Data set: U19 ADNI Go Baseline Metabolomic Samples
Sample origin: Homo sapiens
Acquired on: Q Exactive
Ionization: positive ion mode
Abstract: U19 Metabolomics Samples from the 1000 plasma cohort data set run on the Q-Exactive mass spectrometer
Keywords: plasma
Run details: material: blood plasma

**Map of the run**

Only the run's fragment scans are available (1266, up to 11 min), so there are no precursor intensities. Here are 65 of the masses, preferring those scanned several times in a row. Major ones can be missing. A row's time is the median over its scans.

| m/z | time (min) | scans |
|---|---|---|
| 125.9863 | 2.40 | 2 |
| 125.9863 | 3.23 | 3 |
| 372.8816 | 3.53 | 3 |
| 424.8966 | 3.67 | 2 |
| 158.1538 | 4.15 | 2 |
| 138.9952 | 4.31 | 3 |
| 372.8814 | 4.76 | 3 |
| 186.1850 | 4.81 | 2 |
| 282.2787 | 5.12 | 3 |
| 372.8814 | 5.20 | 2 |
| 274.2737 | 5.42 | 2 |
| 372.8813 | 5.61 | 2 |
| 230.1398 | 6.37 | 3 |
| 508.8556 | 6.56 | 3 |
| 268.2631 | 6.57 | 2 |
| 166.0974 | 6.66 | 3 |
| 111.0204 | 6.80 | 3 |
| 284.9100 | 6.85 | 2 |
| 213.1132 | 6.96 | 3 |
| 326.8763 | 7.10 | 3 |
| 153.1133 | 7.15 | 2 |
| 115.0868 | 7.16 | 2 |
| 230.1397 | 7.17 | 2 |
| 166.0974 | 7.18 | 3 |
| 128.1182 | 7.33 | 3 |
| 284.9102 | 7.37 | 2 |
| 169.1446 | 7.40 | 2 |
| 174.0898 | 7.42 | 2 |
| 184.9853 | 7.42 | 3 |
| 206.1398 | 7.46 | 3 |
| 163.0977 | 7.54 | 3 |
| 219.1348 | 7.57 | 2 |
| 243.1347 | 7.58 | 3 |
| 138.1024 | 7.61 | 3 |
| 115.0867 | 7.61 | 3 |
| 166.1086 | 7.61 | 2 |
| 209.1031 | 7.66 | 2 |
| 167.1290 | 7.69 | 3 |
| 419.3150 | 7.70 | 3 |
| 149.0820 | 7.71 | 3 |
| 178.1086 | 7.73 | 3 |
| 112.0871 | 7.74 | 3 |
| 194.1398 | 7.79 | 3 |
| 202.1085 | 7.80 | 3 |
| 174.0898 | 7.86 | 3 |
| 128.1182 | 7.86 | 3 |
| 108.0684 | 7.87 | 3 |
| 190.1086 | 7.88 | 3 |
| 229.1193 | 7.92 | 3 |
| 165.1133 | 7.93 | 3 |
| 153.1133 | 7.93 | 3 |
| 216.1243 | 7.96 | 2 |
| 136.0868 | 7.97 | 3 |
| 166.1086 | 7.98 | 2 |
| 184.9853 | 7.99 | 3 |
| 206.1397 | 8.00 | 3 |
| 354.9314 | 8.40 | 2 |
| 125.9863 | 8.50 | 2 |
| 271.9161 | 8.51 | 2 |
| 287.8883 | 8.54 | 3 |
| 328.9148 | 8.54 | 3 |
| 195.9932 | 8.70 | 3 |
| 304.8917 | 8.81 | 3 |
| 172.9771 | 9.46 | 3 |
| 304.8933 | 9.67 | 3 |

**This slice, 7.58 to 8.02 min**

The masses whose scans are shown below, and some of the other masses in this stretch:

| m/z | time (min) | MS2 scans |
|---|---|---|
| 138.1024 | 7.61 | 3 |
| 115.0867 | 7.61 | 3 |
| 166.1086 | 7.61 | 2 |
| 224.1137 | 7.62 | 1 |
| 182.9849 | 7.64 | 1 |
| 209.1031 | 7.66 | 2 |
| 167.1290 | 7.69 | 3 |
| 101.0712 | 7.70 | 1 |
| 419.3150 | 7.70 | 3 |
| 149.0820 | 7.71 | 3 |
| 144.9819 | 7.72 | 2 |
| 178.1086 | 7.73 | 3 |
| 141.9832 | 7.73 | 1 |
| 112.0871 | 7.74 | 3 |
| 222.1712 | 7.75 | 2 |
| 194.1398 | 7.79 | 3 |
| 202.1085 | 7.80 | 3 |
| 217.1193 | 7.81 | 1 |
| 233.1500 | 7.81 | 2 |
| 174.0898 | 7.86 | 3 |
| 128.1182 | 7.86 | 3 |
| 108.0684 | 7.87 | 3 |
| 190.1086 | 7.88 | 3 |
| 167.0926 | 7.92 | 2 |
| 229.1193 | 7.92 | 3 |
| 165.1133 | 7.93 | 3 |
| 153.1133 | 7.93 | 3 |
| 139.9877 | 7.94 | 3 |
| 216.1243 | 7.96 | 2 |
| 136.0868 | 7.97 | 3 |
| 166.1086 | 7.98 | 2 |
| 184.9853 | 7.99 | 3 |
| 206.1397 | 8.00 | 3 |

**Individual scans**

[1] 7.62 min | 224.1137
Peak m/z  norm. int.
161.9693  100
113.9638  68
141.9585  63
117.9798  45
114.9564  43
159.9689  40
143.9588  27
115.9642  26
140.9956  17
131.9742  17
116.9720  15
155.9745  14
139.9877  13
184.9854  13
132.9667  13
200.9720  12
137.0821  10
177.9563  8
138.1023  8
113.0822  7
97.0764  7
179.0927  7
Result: By mass alone: 138.1023 C7H12N3+, 137.0821 C6H9N4+, 113.0822 C4H9N4+, 97.0764 C5H9N2+.

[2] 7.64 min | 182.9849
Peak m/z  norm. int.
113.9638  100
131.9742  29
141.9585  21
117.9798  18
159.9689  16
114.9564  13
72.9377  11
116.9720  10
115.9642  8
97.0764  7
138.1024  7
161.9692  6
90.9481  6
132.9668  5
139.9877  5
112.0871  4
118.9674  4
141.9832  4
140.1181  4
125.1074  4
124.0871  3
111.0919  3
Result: Likely inorganic or metal-containing ion. (p = 0.80)

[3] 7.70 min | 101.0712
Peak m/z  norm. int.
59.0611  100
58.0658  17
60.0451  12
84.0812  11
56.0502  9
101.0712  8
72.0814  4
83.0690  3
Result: C4H9N2O+; most likely C4H8N2O as [M+H]+. No structure assigned. (p = 0.82).
Peak formulas, by exact mass:
  56.0502 C3H6N+ (CH3NO lost)
  58.0658 C3H8N+ (HNCO lost)
  59.0611 C2H7N2+ (C2H2O lost)
  60.0451 C2H6NO+ (C2H3N lost)
  101.0712 C4H9N2O+ precursor

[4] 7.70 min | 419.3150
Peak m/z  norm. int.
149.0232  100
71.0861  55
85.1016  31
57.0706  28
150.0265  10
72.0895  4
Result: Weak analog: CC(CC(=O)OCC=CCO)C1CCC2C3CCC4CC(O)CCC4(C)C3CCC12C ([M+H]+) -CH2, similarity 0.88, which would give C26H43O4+. Tentative formulas, best first: C26H43O4+ 0.87. The first would be C26H42O4 as [M+H]+. Assuming C26H43O4+: fragments: 149.0232 C8H5O3+, 85.1016 C6H13+, 71.0861 C5H11+, 57.0706 C4H9+.

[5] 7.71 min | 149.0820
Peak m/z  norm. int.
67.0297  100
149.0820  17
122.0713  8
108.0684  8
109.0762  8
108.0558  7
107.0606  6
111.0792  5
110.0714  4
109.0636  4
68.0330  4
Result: C7H9N4+; most likely C7H8N4 as [M+H]+. No structure assigned. (p = 0.80).
Peak formulas, by exact mass:
  67.0297 C3H3N2+ (C4H6N2 lost)
  107.0606 C6H7N2+ (CH2N2 lost)
  108.0558 C5H6N3+ (C2H3N lost)
  109.0762 C6H9N2+ (CN2 lost)
  122.0713 C6H8N3+ (HCN lost)
  149.0820 C7H9N4+ precursor
Structure candidates for C7H8N4 [M+H]+, most likely first:
  (2,6-dimethylpyrimidin-4-yl)cyanamide, Cc1cc(NC#N)nc(C)n1 (23%)
  (4,6-Dimethylpyrimidin-2-yl)cyanamide, Cc1cc(C)nc(NC#N)n1 (14%)
  5,7-dimethyl-[1,2,4]triazolo[1,5-a]pyrimidine, Cc1cc(C)n2ncnc2n1 (10%)
  none of these (53%)

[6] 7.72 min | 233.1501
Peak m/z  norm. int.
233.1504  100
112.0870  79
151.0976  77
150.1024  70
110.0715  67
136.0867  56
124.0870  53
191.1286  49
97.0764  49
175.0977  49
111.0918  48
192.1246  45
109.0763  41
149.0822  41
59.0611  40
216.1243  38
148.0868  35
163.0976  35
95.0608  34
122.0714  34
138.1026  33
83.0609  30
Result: Composition C11H17N6+; not identified further. This scan alone may not settle the call. (p = 0.91).
Peak formulas, by exact mass:
  59.0611 C2H7N2+
  83.0609 C4H7N2+
  95.0608 C5H7N2+
  97.0764 C5H9N2+
  109.0763 C6H9N2+
  110.0715 C5H8N3+
  111.0918 C6H11N2+
  112.0870 C5H10N3+
  122.0714 C6H8N3+
  124.0870 C6H10N3+
  136.0867 C7H10N3+ (C4H7N3 lost)
  138.1026 C7H12N3+ (C4H5N3 lost)
  148.0868 C8H10N3+ (C3H7N3 lost)
  149.0822 C7H9N4+ (C4H8N2 lost)
  150.1024 C8H12N3+ (C3H5N3 lost)
  151.0976 C7H11N4+ (C4H6N2 lost)
  163.0976 C8H11N4+ (C3H6N2 lost)
  175.0977 C9H11N4+ (C2H6N2 lost)
  191.1286 C10H15N4+ (CH2N2 lost)
  192.1246 C9H14N5+ (C2H3N lost)
  216.1243 C11H14N5+ (NH3 lost)
  233.1504 C11H17N6+ precursor

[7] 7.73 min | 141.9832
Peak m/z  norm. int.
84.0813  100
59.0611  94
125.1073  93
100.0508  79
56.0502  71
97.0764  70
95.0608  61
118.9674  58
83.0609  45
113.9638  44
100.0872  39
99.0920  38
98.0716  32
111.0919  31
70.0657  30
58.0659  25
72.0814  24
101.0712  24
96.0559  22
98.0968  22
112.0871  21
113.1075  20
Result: No annotation.

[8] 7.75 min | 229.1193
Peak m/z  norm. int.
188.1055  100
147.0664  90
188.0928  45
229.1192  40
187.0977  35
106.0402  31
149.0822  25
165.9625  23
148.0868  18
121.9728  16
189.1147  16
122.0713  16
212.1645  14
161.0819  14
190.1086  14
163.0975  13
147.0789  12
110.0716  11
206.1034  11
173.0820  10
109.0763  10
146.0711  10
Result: Ion formula probably C11H13N6+. The call may need more than this one scan. (p = 0.68).
Peak formulas, by exact mass:
  106.0402 C5H4N3+
  109.0763 C6H9N2+
  110.0716 C5H8N3+
  122.0713 C6H8N3+
  146.0711 C8H8N3+ (C3H5N3 lost)
  147.0664 C7H7N4+ (C4H6N2 lost)
  147.0789 C8H9N3+•
  148.0868 C8H10N3+ (C3H3N3 lost)
  149.0822 C7H9N4+ (C4H4N2 lost)
  161.0819 C8H9N4+ (C3H4N2 lost)
  163.0975 C8H11N4+ (C3H2N2 lost)
  173.0820 C9H9N4+ (C2H4N2 lost)
  187.0977 C10H11N4+ (CH2N2 lost)
  188.0928 C9H10N5+ (C2H3N lost)
  188.1055 C10H12N4+•
  229.1192 C11H13N6+ precursor

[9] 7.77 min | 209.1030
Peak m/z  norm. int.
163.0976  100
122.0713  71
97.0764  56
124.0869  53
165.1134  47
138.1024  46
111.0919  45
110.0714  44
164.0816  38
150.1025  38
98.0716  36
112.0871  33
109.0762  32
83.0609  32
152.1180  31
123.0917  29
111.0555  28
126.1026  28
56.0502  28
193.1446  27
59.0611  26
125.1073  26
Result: Ion formula probably C9H13N4O2+. (p = 0.88).
Peak formulas, by exact mass:
  56.0502 C3H6N+
  59.0611 C2H7N2+
  83.0609 C4H7N2+
  97.0764 C5H9N2+
  98.0716 C4H8N3+
  109.0762 C6H9N2+
  110.0714 C5H8N3+ (C4H5NO2 lost)
  111.0555 C5H7N2O+ (C4H6N2O lost)
  111.0919 C6H11N2+ (C3H2N2O2 lost)
  112.0871 C5H10N3+ (C4H3NO2 lost)
  122.0713 C6H8N3+ (C3H5NO2 lost)
  123.0917 C7H11N2+ (C2H2N2O2 lost)
  124.0869 C6H10N3+ (C3H3NO2 lost)
  125.1073 C7H13N2+ (C2N2O2 lost)
  126.1026 C6H12N3+ (C3HNO2 lost)
  138.1024 C7H12N3+ (C2HNO2 lost)
  150.1025 C8H12N3+ (CHNO2 lost)
  163.0976 C8H11N4+ (CH2O2 lost)
  164.0816 C8H10N3O+ (CH3NO lost)
  165.1134 C8H13N4+ (CO2 lost)

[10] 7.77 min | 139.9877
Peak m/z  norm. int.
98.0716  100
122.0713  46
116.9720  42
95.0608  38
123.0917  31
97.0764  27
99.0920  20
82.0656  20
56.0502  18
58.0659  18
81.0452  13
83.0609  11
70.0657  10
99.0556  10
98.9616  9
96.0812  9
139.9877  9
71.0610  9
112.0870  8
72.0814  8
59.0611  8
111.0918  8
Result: No annotation.

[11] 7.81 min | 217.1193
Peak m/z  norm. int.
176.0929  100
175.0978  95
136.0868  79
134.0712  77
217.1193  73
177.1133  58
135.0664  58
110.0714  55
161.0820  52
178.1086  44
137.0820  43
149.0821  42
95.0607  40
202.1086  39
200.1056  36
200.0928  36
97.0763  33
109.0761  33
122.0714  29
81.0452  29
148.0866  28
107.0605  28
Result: Composition C10H13N6+; not identified further. This scan alone may not settle the call. (p = 0.94).
Peak formulas, by exact mass:
  81.0452 C4H5N2+
  95.0607 C5H7N2+
  97.0763 C5H9N2+
  107.0605 C6H7N2+
  109.0761 C6H9N2+
  110.0714 C5H8N3+
  122.0714 C6H8N3+ (C4H5N3 lost)
  134.0712 C7H8N3+ (C3H5N3 lost)
  135.0664 C6H7N4+ (C4H6N2 lost)
  136.0868 C7H10N3+ (C3H3N3 lost)
  137.0820 C6H9N4+ (C4H4N2 lost)
  148.0866 C8H10N3+ (C2H3N3 lost)
  149.0821 C7H9N4+ (C3H4N2 lost)
  161.0820 C8H9N4+ (C2H4N2 lost)
  175.0978 C9H11N4+ (CH2N2 lost)
  176.0929 C8H10N5+ (C2H3N lost)
  178.1086 C8H12N5+ (C2HN lost)
  200.0928 C10H10N5+ (NH3 lost)
  217.1193 C10H13N6+ precursor

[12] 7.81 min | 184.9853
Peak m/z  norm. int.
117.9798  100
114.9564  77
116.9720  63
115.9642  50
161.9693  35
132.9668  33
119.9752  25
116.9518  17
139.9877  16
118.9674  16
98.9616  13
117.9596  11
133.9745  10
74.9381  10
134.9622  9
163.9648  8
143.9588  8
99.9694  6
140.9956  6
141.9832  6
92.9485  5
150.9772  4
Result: Likely inorganic or metal-containing ion. (p = 0.80)

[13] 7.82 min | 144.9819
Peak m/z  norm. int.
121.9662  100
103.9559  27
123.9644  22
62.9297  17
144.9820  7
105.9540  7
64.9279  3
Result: Likely inorganic or metal-containing ion. (p = 0.80)

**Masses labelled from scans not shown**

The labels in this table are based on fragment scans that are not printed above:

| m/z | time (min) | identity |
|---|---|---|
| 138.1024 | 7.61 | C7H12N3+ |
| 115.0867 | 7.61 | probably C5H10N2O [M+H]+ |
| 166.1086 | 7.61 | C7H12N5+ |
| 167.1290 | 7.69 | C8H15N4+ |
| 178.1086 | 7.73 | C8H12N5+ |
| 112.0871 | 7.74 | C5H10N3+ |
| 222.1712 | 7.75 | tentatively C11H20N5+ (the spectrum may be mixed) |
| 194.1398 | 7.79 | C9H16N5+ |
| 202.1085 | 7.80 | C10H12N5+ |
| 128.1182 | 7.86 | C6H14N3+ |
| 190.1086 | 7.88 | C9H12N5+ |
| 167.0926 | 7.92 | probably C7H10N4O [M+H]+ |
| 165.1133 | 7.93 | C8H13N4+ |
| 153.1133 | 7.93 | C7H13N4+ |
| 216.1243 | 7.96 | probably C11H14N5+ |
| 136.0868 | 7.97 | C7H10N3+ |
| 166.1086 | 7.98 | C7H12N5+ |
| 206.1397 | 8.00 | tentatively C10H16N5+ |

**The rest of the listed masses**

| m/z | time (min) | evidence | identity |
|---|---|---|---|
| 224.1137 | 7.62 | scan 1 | unlabelled |
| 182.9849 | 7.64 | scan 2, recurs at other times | probably an inorganic or metal-containing ion (perhaps background, or a peak's tail) |
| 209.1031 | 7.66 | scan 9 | tentatively C9H13N4O2+ |
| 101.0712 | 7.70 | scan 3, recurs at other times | probably C4H8N2O [M+H]+ (perhaps background, or a peak's tail) |
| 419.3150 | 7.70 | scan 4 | unlabelled |
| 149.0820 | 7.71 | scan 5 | probably C7H8N4 [M+H]+ |
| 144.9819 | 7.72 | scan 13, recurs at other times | probably an inorganic or metal-containing ion (perhaps background, or a peak's tail) |
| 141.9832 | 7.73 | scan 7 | unlabelled |
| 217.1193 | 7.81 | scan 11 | probably C10H13N6+ |
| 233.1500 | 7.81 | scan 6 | probably C11H17N6+ |
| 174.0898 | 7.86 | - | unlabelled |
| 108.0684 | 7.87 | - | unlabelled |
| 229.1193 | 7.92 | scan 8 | tentatively C11H13N6+ |
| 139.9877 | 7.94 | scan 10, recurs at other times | unlabelled (perhaps background, or a peak's tail) |
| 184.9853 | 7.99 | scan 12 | probably an inorganic or metal-containing ion |